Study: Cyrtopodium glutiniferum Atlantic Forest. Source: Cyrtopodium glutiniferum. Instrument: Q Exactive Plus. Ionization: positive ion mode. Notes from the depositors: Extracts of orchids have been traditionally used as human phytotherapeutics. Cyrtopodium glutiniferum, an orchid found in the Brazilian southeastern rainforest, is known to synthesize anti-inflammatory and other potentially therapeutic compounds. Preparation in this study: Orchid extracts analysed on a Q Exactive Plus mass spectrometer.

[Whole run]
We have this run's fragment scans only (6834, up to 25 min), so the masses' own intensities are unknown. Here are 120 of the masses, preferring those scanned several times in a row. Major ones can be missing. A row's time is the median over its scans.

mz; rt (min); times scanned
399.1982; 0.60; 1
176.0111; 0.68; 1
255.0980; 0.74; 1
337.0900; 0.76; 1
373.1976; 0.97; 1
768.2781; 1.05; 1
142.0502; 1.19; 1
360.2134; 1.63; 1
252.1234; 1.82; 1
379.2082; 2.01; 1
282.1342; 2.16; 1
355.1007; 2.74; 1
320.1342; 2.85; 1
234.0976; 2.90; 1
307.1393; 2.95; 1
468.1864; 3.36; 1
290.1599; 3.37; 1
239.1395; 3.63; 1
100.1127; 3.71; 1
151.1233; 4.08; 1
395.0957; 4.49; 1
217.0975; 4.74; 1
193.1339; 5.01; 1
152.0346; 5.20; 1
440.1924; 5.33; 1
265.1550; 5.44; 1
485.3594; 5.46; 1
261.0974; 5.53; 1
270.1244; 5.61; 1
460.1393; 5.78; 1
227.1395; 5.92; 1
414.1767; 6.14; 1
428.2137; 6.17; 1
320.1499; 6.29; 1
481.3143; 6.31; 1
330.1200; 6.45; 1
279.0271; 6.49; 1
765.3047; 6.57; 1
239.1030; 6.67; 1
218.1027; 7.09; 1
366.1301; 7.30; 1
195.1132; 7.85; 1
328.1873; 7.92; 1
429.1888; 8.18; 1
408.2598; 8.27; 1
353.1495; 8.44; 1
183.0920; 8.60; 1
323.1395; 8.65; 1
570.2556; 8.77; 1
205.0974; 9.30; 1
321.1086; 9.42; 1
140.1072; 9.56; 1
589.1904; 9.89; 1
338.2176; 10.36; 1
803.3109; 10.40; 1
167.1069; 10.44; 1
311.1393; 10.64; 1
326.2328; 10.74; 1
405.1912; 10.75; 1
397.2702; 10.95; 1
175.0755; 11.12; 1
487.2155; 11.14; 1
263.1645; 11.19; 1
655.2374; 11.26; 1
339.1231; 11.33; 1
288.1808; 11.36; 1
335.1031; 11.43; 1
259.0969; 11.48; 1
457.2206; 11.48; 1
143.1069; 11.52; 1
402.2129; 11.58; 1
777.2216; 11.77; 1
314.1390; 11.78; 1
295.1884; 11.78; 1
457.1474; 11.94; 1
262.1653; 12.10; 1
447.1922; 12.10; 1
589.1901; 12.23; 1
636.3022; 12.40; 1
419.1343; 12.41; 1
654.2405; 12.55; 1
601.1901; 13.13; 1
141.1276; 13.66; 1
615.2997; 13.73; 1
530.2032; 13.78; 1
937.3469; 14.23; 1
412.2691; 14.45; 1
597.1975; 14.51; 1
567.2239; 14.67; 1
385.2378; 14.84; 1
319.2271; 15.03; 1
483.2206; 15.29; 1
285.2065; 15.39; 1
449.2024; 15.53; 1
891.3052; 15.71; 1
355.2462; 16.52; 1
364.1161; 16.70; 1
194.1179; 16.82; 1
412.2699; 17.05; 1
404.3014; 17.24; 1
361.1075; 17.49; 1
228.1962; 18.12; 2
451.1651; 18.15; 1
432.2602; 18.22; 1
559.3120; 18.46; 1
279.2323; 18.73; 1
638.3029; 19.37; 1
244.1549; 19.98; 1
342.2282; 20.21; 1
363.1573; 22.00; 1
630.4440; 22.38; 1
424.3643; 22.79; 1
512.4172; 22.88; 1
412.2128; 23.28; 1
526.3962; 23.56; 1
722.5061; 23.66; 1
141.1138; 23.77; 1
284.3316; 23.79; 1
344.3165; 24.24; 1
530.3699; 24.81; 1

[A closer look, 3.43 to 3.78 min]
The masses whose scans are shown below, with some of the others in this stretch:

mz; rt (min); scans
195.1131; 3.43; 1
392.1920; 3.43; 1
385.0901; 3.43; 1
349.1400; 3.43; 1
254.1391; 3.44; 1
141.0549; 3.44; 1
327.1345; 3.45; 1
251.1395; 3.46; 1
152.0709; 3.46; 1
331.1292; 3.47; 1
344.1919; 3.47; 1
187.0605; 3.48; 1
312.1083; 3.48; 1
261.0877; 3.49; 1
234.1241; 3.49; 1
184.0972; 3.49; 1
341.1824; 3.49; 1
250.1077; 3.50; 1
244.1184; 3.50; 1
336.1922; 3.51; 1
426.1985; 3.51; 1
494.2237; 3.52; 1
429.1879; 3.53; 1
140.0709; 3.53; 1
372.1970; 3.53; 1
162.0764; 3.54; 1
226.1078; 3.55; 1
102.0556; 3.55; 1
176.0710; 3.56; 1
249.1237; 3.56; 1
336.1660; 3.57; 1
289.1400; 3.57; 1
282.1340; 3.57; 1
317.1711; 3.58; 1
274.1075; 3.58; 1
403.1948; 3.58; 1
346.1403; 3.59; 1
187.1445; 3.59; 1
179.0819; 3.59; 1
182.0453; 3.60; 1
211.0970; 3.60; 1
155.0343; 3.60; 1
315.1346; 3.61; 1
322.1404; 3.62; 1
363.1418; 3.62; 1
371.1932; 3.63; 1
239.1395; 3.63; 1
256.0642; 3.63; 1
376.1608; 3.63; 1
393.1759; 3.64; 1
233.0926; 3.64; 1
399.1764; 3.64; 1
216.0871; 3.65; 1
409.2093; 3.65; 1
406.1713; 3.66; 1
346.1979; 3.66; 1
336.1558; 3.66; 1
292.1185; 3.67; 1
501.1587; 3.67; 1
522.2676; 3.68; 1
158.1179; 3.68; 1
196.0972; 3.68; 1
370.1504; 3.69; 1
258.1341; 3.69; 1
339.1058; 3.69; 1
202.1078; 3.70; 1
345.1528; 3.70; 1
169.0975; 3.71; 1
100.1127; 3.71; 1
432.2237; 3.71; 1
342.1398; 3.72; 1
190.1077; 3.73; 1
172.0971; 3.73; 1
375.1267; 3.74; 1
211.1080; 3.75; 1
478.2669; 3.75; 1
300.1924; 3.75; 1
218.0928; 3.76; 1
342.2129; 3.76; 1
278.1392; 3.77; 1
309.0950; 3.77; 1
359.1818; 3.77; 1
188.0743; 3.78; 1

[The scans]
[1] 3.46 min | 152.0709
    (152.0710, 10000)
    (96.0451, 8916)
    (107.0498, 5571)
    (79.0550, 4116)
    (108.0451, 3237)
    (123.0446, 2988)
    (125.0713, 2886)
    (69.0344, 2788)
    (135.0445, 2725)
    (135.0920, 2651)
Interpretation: Ion formula C8H10NO2+; adduct and structure open. Estimated probability 1.00.
Annotated peaks:
- 69.0344 = C4H5O+ (loss of C4H5NO)
- 79.0550 = C6H7+ (loss of C2H3NO2)
- 96.0451 = C5H6NO+ (loss of C3H4O)
- 107.0498 = C7H7O+ (loss of CH3NO)
- 108.0451 = C6H6NO+ (loss of C2H4O)
- 123.0446 = C7H7O2+ (loss of CH3N)
- 135.0445 = C8H7O2+ (loss of NH3)
- 152.0710 = C8H10NO2+ precursor

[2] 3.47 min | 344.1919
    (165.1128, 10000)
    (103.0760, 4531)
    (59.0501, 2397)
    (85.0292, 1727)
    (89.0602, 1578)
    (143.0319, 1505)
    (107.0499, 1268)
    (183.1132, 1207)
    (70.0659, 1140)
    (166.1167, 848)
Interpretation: Likely formula C13H26O9 ([M+NH4]+, ion C13H30NO9+). Estimated probability 0.96. Likely class: Organooxygen compounds.
Candidates for C13H26O9 [M+NH4]+, with the chance of each:
- COCCOCCOCCOC1OC(CO)C(O)C(O)C1O (in silico) (0.16)
- not listed (0.84)
Annotated peaks:
- 59.0501 = C3H7O+
- 85.0292 = C4H5O2+
- 89.0602 = C4H9O2+
- 103.0760 = C5H11O2+
- 107.0499 = C7H7O+
- 165.1128 = C7H17O4+

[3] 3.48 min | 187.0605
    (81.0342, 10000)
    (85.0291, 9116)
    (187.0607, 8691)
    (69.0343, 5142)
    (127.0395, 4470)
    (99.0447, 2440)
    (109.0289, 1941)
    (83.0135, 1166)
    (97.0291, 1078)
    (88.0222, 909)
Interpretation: Ion formula C8H11O5+; adduct and structure open. Estimated probability 1.00.
Candidates, with the chance of each:
- CC(=O)OC1C2OCC(O2)C(O)C1O as [M+H-H2O]+ (0.15)
- CC(=O)OC1C(O)C2COC(O2)C1O as [M+H-H2O]+ (0.12)
- CC(=O)OC1C2OCC(O2)C2OC21 as [M+H]+ (0.03)
- not listed (0.70)
Annotated peaks:
- 69.0343 = C4H5O+
- 81.0342 = C5H5O+
- 83.0135 = C4H3O2+
- 85.0291 = C4H5O2+
- 97.0291 = C5H5O2+ (loss of C3H6O3)
- 99.0447 = C5H7O2+ (loss of C3H4O3)
- 109.0289 = C6H5O2+ (loss of C2H6O3)
- 127.0395 = C6H7O3+ (loss of C2H4O2)
- 187.0607 = C8H11O5+ precursor

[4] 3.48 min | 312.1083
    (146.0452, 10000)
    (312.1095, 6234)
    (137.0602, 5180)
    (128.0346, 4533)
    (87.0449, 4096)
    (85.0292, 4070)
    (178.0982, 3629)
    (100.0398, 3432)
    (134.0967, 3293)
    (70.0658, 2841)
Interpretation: Ion formula C14H18NO7+; adduct and structure open. Estimated probability 0.99.
Annotated peaks:
- 70.0658 = C4H8N+
- 85.0292 = C4H5O2+
- 87.0449 = C4H7O2+
- 100.0398 = C4H6NO2+
- 128.0346 = C5H6NO3+
- 134.0967 = C9H12N+
- 137.0602 = C8H9O2+
- 146.0452 = C5H8NO4+
- 312.1095 = C14H18NO7+ precursor

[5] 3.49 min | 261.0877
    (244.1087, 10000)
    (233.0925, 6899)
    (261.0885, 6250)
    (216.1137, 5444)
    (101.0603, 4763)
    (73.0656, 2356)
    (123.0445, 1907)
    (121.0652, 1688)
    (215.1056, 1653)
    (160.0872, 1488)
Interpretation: Mass differences fit CO to 233.0925. Low-mass fragments fit 123.0445 C7H7O2+, 121.0652 C8H9O+, 101.0603 C5H9O2+, 73.0656 C4H9O+. No confident formula. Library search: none.

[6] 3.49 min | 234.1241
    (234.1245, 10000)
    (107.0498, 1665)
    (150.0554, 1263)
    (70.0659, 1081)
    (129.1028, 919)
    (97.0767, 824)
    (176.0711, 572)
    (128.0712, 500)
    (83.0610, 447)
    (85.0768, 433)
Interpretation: Ion formula C12H16N3O2+; adduct and structure open. Estimated probability 0.94.
Annotated peaks:
- 70.0659 = C4H8N+
- 83.0610 = C4H7N2+
- 85.0768 = C4H9N2+
- 97.0767 = C5H9N2+
- 107.0498 = C7H7O+
- 128.0712 = C6H10NO2+
- 129.1028 = C6H13N2O+
- 150.0554 = C8H8NO2+ (loss of C4H8N2)
- 176.0711 = C10H10NO2+ (loss of C2H6N2)
- 234.1245 = C12H16N3O2+ precursor

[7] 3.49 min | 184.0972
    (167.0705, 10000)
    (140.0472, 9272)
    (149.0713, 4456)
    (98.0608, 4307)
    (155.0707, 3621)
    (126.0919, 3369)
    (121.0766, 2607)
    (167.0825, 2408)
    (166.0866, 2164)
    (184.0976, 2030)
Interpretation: Ion formula C9H14NO3+; adduct and structure open. Estimated probability 0.98.
Annotated peaks:
- 98.0608 = C5H8NO+ (loss of C4H6O2)
- 126.0919 = C7H12NO+ (loss of C2H2O2)
- 140.0472 = C7H8O3+•
- 155.0707 = C8H11O3+ (loss of CH3N)
- 166.0866 = C9H12NO2+ (loss of H2O)
- 167.0705 = C9H11O3+ (loss of NH3)
- 184.0976 = C9H14NO3+ precursor

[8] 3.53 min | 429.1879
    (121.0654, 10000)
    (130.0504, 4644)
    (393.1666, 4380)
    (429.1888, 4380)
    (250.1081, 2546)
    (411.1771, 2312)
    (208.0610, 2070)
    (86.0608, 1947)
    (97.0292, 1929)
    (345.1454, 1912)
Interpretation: Likely formula C19H28N2O9 ([M+H]+, ion C19H29N2O9+). Estimated probability 0.97.
Annotated peaks:
- 86.0608 = C4H8NO+
- 97.0292 = C5H5O2+
- 121.0654 = C8H9O+
- 130.0504 = C5H8NO3+
- 208.0610 = C10H10NO4+
- 250.1081 = C13H16NO4+
- 345.1454 = C18H21N2O5+
- 393.1666 = C19H25N2O7+ (loss of 2 H2O)
- 411.1771 = C19H27N2O8+ (loss of H2O)
- 429.1888 = C19H29N2O9+ precursor

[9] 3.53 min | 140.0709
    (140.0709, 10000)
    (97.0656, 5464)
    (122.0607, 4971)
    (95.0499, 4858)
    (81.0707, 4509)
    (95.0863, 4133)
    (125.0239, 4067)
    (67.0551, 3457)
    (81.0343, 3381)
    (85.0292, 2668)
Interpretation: Ion formula C7H10NO2+; adduct and structure open. Estimated probability 0.99.
Annotated peaks:
- 67.0551 = C5H7+ (loss of C2H3NO2)
- 81.0343 = C5H5O+ (loss of C2H5NO)
- 81.0707 = C6H9+ (loss of CHNO2)
- 85.0292 = C4H5O2+ (loss of C3H5N)
- 95.0499 = C6H7O+ (loss of CH3NO)
- 97.0656 = C6H9O+ (loss of HNCO)
- 122.0607 = C7H8NO+ (loss of H2O)
- 140.0709 = C7H10NO2+ precursor

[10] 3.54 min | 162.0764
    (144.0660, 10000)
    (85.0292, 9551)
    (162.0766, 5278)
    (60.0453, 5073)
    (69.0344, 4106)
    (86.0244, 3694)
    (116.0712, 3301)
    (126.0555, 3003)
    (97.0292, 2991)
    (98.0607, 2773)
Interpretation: Ion formula C6H12NO4+; adduct and structure open. Estimated probability 1.00.
Candidates, with the chance of each:
- 2-amino-3,4,5,6-tetrahydroxyhexanal, NC(C=O)C(O)C(O)C(O)CO as [M+H-H2O]+ (0.11)
- Glucosamine, NC1C(O)OC(CO)C(O)C1O as [M+H-H2O]+ (0.05)
- 3-amino-2,3-dideoxy-scyllo-inosose, NC1CC(=O)C(O)C(O)C1O as [M+H]+ (0.03)
- not listed (0.81)
Annotated peaks:
- 60.0453 = C2H6NO+
- 69.0344 = C4H5O+ (loss of C2H7NO3)
- 85.0292 = C4H5O2+ (loss of C2H7NO2)
- 86.0244 = C3H4NO2+ (loss of C3H8O2)
- 97.0292 = C5H5O2+
- 98.0607 = C5H8NO+ (loss of CH2O2 + H2O)
- 116.0712 = C5H10NO2+ (loss of CH2O2)
- 126.0555 = C6H8NO2+ (loss of 2 H2O)
- 144.0660 = C6H10NO3+ (loss of H2O)
- 162.0766 = C6H12NO4+ precursor

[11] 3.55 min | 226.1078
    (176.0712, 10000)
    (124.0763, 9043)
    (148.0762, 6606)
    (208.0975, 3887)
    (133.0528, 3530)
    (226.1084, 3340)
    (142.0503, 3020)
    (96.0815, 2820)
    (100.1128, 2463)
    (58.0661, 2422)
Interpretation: Ion formula C11H16NO4+; adduct and structure open. Estimated probability 1.00.
Annotated peaks:
- 58.0661 = C3H8N+
- 96.0815 = C6H10N+
- 124.0763 = C7H10NO+
- 133.0528 = C8H7NO+•
- 142.0503 = C6H8NO3+ (loss of C5H8O)
- 148.0762 = C9H10NO+ (loss of C2H6O3)
- 176.0712 = C10H10NO2+
- 208.0975 = C11H14NO3+ (loss of H2O)
- 226.1084 = C11H16NO4+ precursor

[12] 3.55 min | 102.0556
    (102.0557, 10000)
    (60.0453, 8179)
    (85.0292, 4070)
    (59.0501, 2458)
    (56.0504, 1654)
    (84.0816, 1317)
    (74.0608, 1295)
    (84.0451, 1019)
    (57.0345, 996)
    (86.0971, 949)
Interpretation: Ion formula C4H8NO2+; adduct and structure open. Estimated probability 0.99.
Annotated peaks:
- 56.0504 = C3H6N+ (loss of CH2O2)
- 57.0345 = C3H5O+ (loss of CH3NO)
- 59.0501 = C3H7O+ (loss of HNCO)
- 60.0453 = C2H6NO+ (loss of C2H2O)
- 74.0608 = C3H8NO+ (loss of CO)
- 84.0451 = C4H6NO+ (loss of H2O)
- 85.0292 = C4H5O2+ (loss of NH3)
- 102.0557 = C4H8NO2+ precursor

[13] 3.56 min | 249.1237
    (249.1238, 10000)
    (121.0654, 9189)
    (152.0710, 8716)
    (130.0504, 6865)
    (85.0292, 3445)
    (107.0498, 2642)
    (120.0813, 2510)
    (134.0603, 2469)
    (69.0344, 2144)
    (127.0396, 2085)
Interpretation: Ion formula probably C13H17N2O3+. Estimated probability 0.79.
Annotated peaks:
- 69.0344 = C4H5O+
- 85.0292 = C4H5O2+
- 107.0498 = C7H7O+
- 120.0813 = C8H10N+
- 121.0654 = C8H9O+
- 127.0396 = C6H7O3+
- 130.0504 = C5H8NO3+
- 134.0603 = C8H8NO+
- 152.0710 = C8H10NO2+ (loss of C5H7NO)
- 249.1238 = C13H17N2O3+ precursor

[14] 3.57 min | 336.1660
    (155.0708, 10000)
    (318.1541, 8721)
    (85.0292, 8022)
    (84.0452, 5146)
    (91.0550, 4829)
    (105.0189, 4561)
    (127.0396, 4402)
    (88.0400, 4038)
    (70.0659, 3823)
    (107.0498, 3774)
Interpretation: Likely formula C14H25NO8 ([M+H]+, ion C14H26NO8+). Estimated probability 0.91.
Annotated peaks:
- 70.0659 = C4H8N+
- 84.0452 = C4H6NO+
- 85.0292 = C4H5O2+
- 88.0400 = C3H6NO2+
- 91.0550 = C7H7+
- 105.0189 = C3H5O4+
- 107.0498 = C7H7O+
- 127.0396 = C6H7O3+
- 155.0708 = C8H11O3+

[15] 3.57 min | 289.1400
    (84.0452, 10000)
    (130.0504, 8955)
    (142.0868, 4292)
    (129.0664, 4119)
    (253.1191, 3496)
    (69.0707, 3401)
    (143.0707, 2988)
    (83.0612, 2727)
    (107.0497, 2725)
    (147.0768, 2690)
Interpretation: Likely formula C12H20N2O6 ([M+H]+, ion C12H21N2O6+). Estimated probability 0.99. Likely class: Carboxylic acids and derivatives.
Candidates for C12H20N2O6 [M+H]+, with the chance of each:
- 7-[(4-amino-1-carboxy-4-oxobutyl)amino]-7-oxoheptanoic acid, NC(=O)CCC(NC(=O)CCCCCC(=O)O)C(=O)O (in silico) (0.12)
- not listed (0.88)
Annotated peaks:
- 69.0707 = C5H9+
- 83.0612 = C4H7N2+
- 84.0452 = C4H6NO+
- 107.0497 = C7H7O+
- 129.0664 = C5H9N2O2+
- 130.0504 = C5H8NO3+
- 142.0868 = C7H12NO2+
- 143.0707 = C7H11O3+
- 147.0768 = C5H11N2O3+
- 253.1191 = C12H17N2O4+ (loss of 2 H2O)

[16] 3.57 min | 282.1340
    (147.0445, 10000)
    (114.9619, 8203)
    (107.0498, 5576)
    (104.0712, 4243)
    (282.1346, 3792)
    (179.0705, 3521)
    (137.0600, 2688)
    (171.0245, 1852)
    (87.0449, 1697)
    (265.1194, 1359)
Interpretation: Ion formula C14H20NO5+; adduct and structure open. Estimated probability 0.98.
Annotated peaks:
- 87.0449 = C4H7O2+
- 104.0712 = C4H10NO2+
- 107.0498 = C7H7O+
- 137.0600 = C8H9O2+
- 147.0445 = C9H7O2+
- 179.0705 = C10H11O3+
- 282.1346 = C14H20NO5+ precursor

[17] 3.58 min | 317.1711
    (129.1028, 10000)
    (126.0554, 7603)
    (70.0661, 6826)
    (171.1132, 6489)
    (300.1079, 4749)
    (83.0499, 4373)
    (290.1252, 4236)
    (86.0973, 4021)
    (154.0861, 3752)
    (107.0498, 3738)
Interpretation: Ion formula C14H25N2O6+; adduct and structure open. Estimated probability 0.97.
Annotated peaks:
- 70.0661 = C4H8N+
- 83.0499 = C5H7O+
- 86.0973 = C5H12N+
- 107.0498 = C7H7O+
- 126.0554 = C6H8NO2+
- 129.1028 = C6H13N2O+
- 154.0861 = C8H12NO2+
- 171.1132 = C8H15N2O2+

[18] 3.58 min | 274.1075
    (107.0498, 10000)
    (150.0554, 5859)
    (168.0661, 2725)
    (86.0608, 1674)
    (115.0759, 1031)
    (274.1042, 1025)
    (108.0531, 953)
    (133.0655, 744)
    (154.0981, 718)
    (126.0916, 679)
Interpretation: Likely formula C15H15NO4 ([M+H]+, ion C15H16NO4+). Estimated probability 0.97.
Annotated peaks:
- 86.0608 = C4H8NO+
- 107.0498 = C7H7O+
- 115.0759 = C6H11O2+
- 126.0916 = C7H12NO+
- 133.0655 = C9H9O+
- 150.0554 = C8H8NO2+
- 168.0661 = C8H10NO3+

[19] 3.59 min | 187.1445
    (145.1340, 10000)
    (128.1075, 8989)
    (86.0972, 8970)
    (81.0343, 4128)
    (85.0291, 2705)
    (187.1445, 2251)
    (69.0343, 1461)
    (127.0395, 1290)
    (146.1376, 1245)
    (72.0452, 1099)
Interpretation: Likely formula C9H18N2O2 ([M+H]+, ion C9H19N2O2+). Estimated probability 0.98. Likely class: Carboxylic acids and derivatives.
Annotated peaks:
- 69.0343 = C4H5O+
- 72.0452 = C3H6NO+
- 81.0343 = C5H5O+
- 85.0291 = C4H5O2+
- 86.0972 = C5H12N+
- 128.1075 = C7H14NO+ (loss of C2H5NO)
- 145.1340 = C7H17N2O+ (loss of C2H2O)
- 187.1445 = C9H19N2O2+ precursor

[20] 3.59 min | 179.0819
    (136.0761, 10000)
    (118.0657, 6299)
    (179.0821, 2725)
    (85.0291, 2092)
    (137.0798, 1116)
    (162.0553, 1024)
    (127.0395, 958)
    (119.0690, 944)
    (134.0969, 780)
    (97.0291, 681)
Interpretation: Ion formula C9H11N2O2+; adduct and structure open. Estimated probability 0.99.
Annotated peaks:
- 85.0291 = C4H5O2+ (loss of C5H6N2)
- 97.0291 = C5H5O2+ (loss of C4H6N2)
- 118.0657 = C8H8N+ (loss of CH3NO2)
- 136.0761 = C8H10NO+ (loss of HNCO)
- 162.0553 = C9H8NO2+ (loss of NH3)
- 179.0821 = C9H11N2O2+ precursor

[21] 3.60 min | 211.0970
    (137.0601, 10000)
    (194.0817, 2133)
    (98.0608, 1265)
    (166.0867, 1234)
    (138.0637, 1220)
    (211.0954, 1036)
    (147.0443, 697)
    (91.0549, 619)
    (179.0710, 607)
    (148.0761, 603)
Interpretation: Likely formula C11H14O4 ([M+H]+, ion C11H15O4+). Estimated probability 0.94.
Candidates for C11H14O4 [M+H]+, with the chance of each:
- COC(=O)CCc1ccc(O)c(OC)c1 (0.14)
- not listed (0.86)
Annotated peaks:
- 91.0549 = C7H7+
- 137.0601 = C8H9O2+ (loss of C3H6O2)
- 147.0443 = C9H7O2+
- 179.0710 = C10H11O3+ (loss of CH4O)
- 211.0954 = C11H15O4+ precursor

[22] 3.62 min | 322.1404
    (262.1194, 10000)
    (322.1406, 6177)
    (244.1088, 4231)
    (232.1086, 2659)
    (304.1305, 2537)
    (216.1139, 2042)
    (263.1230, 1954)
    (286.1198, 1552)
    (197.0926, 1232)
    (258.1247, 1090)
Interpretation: Likely formula C15H19N3O5 ([M+H]+, ion C15H20N3O5+). Estimated probability 0.82.
Annotated peaks:
- 197.0926 = C9H13N2O3+
- 216.1139 = C12H14N3O+
- 232.1086 = C12H14N3O2+ (loss of C3H6O3)
- 244.1088 = C13H14N3O2+ (loss of C2H6O3)
- 258.1247 = C14H16N3O2+ (loss of CH2O2 + H2O)
- 262.1194 = C13H16N3O3+ (loss of C2H4O2)
- 286.1198 = C15H16N3O3+ (loss of 2 H2O)
- 304.1305 = C15H18N3O4+ (loss of H2O)
- 322.1406 = C15H20N3O5+ precursor

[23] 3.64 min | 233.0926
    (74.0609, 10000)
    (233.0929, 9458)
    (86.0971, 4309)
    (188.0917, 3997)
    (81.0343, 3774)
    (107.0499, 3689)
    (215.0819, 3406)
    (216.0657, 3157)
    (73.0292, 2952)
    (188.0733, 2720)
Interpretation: Ion formula C12H13N2O3+; adduct and structure open. Estimated probability 0.98.
Annotated peaks:
- 73.0292 = C3H5O2+
- 74.0609 = C3H8NO+
- 81.0343 = C5H5O+
- 107.0499 = C7H7O+
- 215.0819 = C12H11N2O2+ (loss of H2O)
- 216.0657 = C12H10NO3+ (loss of NH3)
- 233.0929 = C12H13N2O3+ precursor

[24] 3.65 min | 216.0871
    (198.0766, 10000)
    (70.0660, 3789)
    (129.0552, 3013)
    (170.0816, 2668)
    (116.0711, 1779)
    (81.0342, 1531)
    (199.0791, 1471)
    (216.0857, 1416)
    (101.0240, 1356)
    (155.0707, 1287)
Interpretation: Ion formula C9H14NO5+; adduct and structure open. Estimated probability 1.00. Likely class: Carboxylic acids and derivatives.
Annotated peaks:
- 70.0660 = C4H8N+
- 81.0342 = C5H5O+
- 101.0240 = C4H5O3+
- 116.0711 = C5H10NO2+
- 129.0552 = C6H9O3+ (loss of C3H5NO2)
- 155.0707 = C8H11O3+ (loss of CH3NO2)
- 170.0816 = C8H12NO3+ (loss of CH2O2)
- 198.0766 = C9H12NO4+ (loss of H2O)
- 216.0857 = C9H14NO5+ precursor

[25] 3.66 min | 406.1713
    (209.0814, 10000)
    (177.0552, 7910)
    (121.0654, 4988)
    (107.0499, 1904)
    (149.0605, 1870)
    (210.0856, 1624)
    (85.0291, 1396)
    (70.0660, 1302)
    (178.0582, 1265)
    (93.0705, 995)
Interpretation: Ion formula C17H28NO10+; adduct and structure open. Estimated probability 1.00.
Annotated peaks:
- 85.0291 = C4H5O2+
- 93.0705 = C7H9+
- 107.0499 = C7H7O+
- 121.0654 = C8H9O+
- 149.0605 = C9H9O2+
- 177.0552 = C10H9O3+
- 209.0814 = C11H13O4+

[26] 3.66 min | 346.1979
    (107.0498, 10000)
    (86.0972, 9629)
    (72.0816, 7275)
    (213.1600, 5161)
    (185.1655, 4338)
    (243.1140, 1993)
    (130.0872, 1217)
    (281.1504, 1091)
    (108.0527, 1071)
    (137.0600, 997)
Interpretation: Likely formula C15H27N3O6 ([M+H]+, ion C15H28N3O6+). Estimated probability 0.99.
Annotated peaks:
- 72.0816 = C4H10N+
- 86.0972 = C5H12N+
- 107.0498 = C7H7O+
- 130.0872 = C6H12NO2+
- 137.0600 = C8H9O2+
- 185.1655 = C10H21N2O+
- 213.1600 = C11H21N2O2+
- 243.1140 = C14H15N2O2+
- 281.1504 = C14H21N2O4+

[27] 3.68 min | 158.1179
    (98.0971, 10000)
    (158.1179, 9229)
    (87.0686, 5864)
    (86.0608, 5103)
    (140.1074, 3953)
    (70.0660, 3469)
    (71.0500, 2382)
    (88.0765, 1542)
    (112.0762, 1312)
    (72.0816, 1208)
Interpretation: Likely formula C8H15NO2 ([M+H]+, ion C8H16NO2+). Estimated probability 0.74.
Annotated peaks:
- 70.0660 = C4H8N+ (loss of C4H8O2)
- 71.0500 = C4H7O+ (loss of C4H9NO)
- 72.0816 = C4H10N+ (loss of C4H6O2)
- 86.0608 = C4H8NO+ (loss of C4H8O)
- 88.0765 = C4H10NO+ (loss of C4H6O)
- 98.0971 = C6H12N+ (loss of C2H4O2)
- 112.0762 = C6H10NO+ (loss of C2H6O)
- 140.1074 = C8H14NO+ (loss of H2O)
- 158.1179 = C8H16NO2+ precursor

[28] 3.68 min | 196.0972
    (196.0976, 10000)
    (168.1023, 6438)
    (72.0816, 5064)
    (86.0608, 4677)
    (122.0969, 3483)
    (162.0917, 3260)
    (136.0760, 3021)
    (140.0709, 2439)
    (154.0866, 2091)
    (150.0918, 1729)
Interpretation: Ion formula C10H14NO3+; adduct and structure open. Estimated probability 1.00.
Annotated peaks:
- 72.0816 = C4H10N+
- 86.0608 = C4H8NO+
- 122.0969 = C8H12N+ (loss of C2H2O3)
- 136.0760 = C8H10NO+ (loss of C2H4O2)
- 140.0709 = C7H10NO2+ (loss of C3H4O)
- 150.0918 = C9H12NO+ (loss of CH2O2)
- 154.0866 = C8H12NO2+ (loss of C2H2O)
- 168.1023 = C9H14NO2+ (loss of CO)
- 196.0976 = C10H14NO3+ precursor

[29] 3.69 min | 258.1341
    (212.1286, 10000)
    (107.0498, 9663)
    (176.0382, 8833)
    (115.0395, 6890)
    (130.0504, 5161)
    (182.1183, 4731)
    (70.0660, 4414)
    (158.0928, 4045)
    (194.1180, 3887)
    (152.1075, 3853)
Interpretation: Likely formula C12H19NO5 ([M+H]+, ion C12H20NO5+). Estimated probability 0.90.
Candidates for C12H19NO5 [M+H]+, with the chance of each:
- 2-(cyclohexanecarbonylamino)pentanedioic acid, O=C(O)CCC(NC(=O)C1CCCCC1)C(=O)O (0.12)
- not listed (0.88)
Annotated peaks:
- 70.0660 = C4H8N+
- 107.0498 = C7H7O+
- 115.0395 = C5H7O3+
- 130.0504 = C5H8NO3+
- 152.1075 = C9H14NO+
- 182.1183 = C10H16NO2+ (loss of C2H4O3)
- 194.1180 = C11H16NO2+ (loss of CH2O2 + H2O)
- 212.1286 = C11H18NO3+ (loss of CH2O2)

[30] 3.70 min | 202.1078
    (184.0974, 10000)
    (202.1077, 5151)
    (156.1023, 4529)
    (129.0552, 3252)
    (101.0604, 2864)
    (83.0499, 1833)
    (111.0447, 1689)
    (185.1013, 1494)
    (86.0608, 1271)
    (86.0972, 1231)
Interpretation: Ion formula C9H16NO4+; adduct and structure open. Estimated probability 0.99.
Annotated peaks:
- 83.0499 = C5H7O+
- 86.0608 = C4H8NO+
- 86.0972 = C5H12N+
- 101.0604 = C5H9O2+
- 111.0447 = C6H7O2+ (loss of C3H9NO2)
- 129.0552 = C6H9O3+ (loss of C3H7NO)
- 156.1023 = C8H14NO2+ (loss of CH2O2)
- 184.0974 = C9H14NO3+ (loss of H2O)
- 202.1077 = C9H16NO4+ precursor

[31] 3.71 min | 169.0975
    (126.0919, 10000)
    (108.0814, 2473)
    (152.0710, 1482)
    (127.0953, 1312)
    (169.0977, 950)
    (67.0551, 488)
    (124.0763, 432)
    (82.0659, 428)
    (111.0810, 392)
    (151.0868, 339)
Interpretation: Ion formula C8H13N2O2+; adduct and structure open. Estimated probability 1.00.
Annotated peaks:
- 67.0551 = C5H7+
- 82.0659 = C5H8N+ (loss of C3H5NO2)
- 108.0814 = C7H10N+ (loss of CH3NO2)
- 124.0763 = C7H10NO+ (loss of CH3NO)
- 126.0919 = C7H12NO+ (loss of HNCO)
- 152.0710 = C8H10NO2+ (loss of NH3)
- 169.0977 = C8H13N2O2+ precursor

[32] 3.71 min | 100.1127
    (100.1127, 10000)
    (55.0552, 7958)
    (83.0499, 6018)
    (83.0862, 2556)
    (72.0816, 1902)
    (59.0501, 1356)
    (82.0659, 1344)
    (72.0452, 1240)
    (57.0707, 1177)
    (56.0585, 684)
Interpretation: Likely formula C6H13N ([M+H]+, ion C6H14N+). Estimated probability 0.96.
Annotated peaks:
- 55.0552 = C4H7+ (loss of C2H7N)
- 57.0707 = C4H9+ (loss of C2H5N)
- 72.0816 = C4H10N+ (loss of C2H4)
- 83.0862 = C6H11+ (loss of NH3)
- 100.1127 = C6H14N+ precursor

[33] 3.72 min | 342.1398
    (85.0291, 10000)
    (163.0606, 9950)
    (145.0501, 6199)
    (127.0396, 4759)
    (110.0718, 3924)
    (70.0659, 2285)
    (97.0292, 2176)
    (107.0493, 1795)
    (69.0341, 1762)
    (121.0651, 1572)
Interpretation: Ion formula C12H24NO10+; adduct and structure open. Estimated probability 0.99.
Annotated peaks:
- 69.0341 = C4H5O+
- 85.0291 = C4H5O2+
- 97.0292 = C5H5O2+
- 107.0493 = C7H7O+
- 121.0651 = C8H9O+
- 127.0396 = C6H7O3+
- 145.0501 = C6H9O4+
- 163.0606 = C6H11O5+

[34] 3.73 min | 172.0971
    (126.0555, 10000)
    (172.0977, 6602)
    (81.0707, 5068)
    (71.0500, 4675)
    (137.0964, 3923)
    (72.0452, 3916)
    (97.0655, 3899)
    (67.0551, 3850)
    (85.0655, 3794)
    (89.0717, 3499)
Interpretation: Ion formula C8H14NO3+; adduct and structure open. Estimated probability 0.99.
Annotated peaks:
- 67.0551 = C5H7+
- 71.0500 = C4H7O+
- 72.0452 = C3H6NO+
- 81.0707 = C6H9+ (loss of C2H5NO3)
- 85.0655 = C5H9O+ (loss of C3H5NO2)
- 97.0655 = C6H9O+ (loss of C2H5NO2)
- 126.0555 = C6H8NO2+ (loss of C2H6O)
- 172.0977 = C8H14NO3+ precursor

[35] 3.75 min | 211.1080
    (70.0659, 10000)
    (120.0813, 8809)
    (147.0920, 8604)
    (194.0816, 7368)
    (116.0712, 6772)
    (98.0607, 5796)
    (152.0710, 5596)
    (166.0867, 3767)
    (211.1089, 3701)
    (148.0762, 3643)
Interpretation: Likely formula C10H14N2O3 ([M+H]+, ion C10H15N2O3+). Estimated probability 0.88. Likely class: Carboxylic acids and derivatives.
Annotated peaks:
- 70.0659 = C4H8N+
- 98.0607 = C5H8NO+
- 116.0712 = C5H10NO2+ (loss of C5H5NO)
- 120.0813 = C8H10N+ (loss of C2H5NO3)
- 147.0920 = C9H11N2+ (loss of CH2O2 + H2O)
- 148.0762 = C9H10NO+ (loss of CH5NO2)
- 152.0710 = C8H10NO2+ (loss of C2H5NO)
- 166.0867 = C9H12NO2+ (loss of CH3NO)
- 194.0816 = C10H12NO3+ (loss of NH3)
- 211.1089 = C10H15N2O3+ precursor

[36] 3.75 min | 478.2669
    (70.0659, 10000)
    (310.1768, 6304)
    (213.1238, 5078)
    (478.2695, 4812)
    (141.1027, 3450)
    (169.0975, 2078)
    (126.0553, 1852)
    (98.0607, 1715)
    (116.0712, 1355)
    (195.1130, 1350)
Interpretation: Likely formula C23H35N5O6 ([M+H]+, ion C23H36N5O6+). Estimated probability 0.99. Likely class: Polypeptides.
Candidates for C23H35N5O6 [M+H]+, with the chance of each:
- CC(N)C(=O)N1CCCC1C(=O)N1CCCC1C(=O)N1CCCC1C(=O)N1CCCC1C(=O)O (0.52)
- not listed (0.48)
Annotated peaks:
- 70.0659 = C4H8N+
- 98.0607 = C5H8NO+
- 116.0712 = C5H10NO2+
- 126.0553 = C6H8NO2+
- 141.1027 = C7H13N2O+
- 169.0975 = C8H13N2O2+
- 195.1130 = C10H15N2O2+
- 213.1238 = C10H17N2O3+
- 310.1768 = C15H24N3O4+
- 478.2695 = C23H36N5O6+ precursor

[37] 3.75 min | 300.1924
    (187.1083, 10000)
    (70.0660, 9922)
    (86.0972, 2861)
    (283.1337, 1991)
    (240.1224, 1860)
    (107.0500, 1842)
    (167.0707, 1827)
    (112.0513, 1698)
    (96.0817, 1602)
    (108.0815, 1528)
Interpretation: Likely formula C14H25N3O4 ([M+H]+, ion C14H26N3O4+). Estimated probability 0.96.
Annotated peaks:
- 70.0660 = C4H8N+
- 86.0972 = C5H12N+
- 96.0817 = C6H10N+
- 107.0500 = C7H7O+
- 108.0815 = C7H10N+
- 112.0513 = C4H6N3O+
- 167.0707 = C9H11O3+
- 187.1083 = C8H15N2O3+

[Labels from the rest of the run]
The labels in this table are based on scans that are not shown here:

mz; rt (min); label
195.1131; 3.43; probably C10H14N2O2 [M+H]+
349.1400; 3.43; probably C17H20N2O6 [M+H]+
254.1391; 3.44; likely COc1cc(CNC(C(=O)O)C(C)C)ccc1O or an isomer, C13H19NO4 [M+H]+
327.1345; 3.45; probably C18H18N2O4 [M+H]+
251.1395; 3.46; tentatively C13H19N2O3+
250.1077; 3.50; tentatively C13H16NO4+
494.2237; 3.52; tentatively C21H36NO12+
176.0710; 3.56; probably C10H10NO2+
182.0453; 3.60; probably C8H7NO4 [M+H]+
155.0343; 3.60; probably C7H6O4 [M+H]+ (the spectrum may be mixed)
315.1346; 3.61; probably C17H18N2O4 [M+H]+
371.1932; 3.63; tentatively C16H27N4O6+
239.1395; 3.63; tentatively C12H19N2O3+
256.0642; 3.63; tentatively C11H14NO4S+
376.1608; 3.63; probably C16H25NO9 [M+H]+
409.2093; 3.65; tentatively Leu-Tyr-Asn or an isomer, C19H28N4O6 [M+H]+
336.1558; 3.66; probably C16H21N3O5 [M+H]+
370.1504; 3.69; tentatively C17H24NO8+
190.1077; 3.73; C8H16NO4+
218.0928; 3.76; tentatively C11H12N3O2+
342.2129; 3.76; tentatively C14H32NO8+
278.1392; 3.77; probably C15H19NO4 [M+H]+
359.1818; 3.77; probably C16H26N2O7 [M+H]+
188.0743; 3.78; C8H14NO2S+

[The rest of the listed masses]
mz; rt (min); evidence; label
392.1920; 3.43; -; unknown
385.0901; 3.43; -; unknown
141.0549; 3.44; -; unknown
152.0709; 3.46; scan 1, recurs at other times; C8H10NO2+ (perhaps background, or a peak's tail)
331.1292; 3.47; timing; probably [M+H-H2O]+ of the molecule that gives 349.1400 (C17H20N2O6)
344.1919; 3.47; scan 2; probably C13H26O9 [M+NH4]+
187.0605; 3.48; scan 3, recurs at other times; C8H11O5+ (perhaps background, or a peak's tail)
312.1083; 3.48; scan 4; C14H18NO7+
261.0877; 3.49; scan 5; unknown
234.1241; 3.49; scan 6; C12H16N3O2+
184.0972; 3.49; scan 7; C9H14NO3+
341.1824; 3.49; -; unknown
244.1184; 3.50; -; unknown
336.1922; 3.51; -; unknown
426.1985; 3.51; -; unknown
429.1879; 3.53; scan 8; probably C19H28N2O9 [M+H]+
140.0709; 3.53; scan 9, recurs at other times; C7H10NO2+ (perhaps background, or a peak's tail)
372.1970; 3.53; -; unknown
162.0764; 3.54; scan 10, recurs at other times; C6H12NO4+ (perhaps background, or a peak's tail)
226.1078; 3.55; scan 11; C11H16NO4+
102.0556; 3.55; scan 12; C4H8NO2+
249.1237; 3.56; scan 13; tentatively C13H17N2O3+
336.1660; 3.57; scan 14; probably C14H25NO8 [M+H]+
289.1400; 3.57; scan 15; probably C12H20N2O6 [M+H]+
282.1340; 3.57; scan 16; C14H20NO5+
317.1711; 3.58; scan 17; C14H25N2O6+
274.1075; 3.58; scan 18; probably C15H15NO4 [M+H]+
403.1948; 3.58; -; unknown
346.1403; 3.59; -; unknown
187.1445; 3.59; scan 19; probably C9H18N2O2 [M+H]+
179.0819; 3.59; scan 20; C9H11N2O2+
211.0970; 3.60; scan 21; probably C11H14O4 [M+H]+
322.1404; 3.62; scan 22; probably C15H19N3O5 [M+H]+
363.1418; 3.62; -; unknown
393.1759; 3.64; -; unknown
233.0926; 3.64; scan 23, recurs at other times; C12H13N2O3+ (perhaps background, or a peak's tail)
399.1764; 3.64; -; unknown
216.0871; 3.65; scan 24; C9H14NO5+
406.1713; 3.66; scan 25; C17H28NO10+
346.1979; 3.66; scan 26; probably C15H27N3O6 [M+H]+
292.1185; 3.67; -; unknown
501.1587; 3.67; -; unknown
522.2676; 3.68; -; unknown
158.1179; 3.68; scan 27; probably C8H15NO2 [M+H]+
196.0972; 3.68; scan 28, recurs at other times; C10H14NO3+ (perhaps background, or a peak's tail)
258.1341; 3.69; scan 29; probably C12H19NO5 [M+H]+
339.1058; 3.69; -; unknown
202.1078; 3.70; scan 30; C9H16NO4+
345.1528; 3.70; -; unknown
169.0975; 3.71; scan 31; C8H13N2O2+
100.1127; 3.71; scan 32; probably C6H13N [M+H]+
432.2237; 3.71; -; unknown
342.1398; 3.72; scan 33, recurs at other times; C12H24NO10+ (perhaps background, or a peak's tail)
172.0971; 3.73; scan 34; C8H14NO3+
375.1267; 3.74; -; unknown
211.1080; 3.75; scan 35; probably C10H14N2O3 [M+H]+
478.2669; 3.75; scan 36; probably C23H35N5O6 [M+H]+
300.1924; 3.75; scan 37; probably C14H25N3O4 [M+H]+
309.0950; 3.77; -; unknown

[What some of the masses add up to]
- At 3.43 min, 2 masses probably come from one molecule, C17H20N2O6: 349.1400 [M+H]+ and 331.1292 [M+H-H2O]+.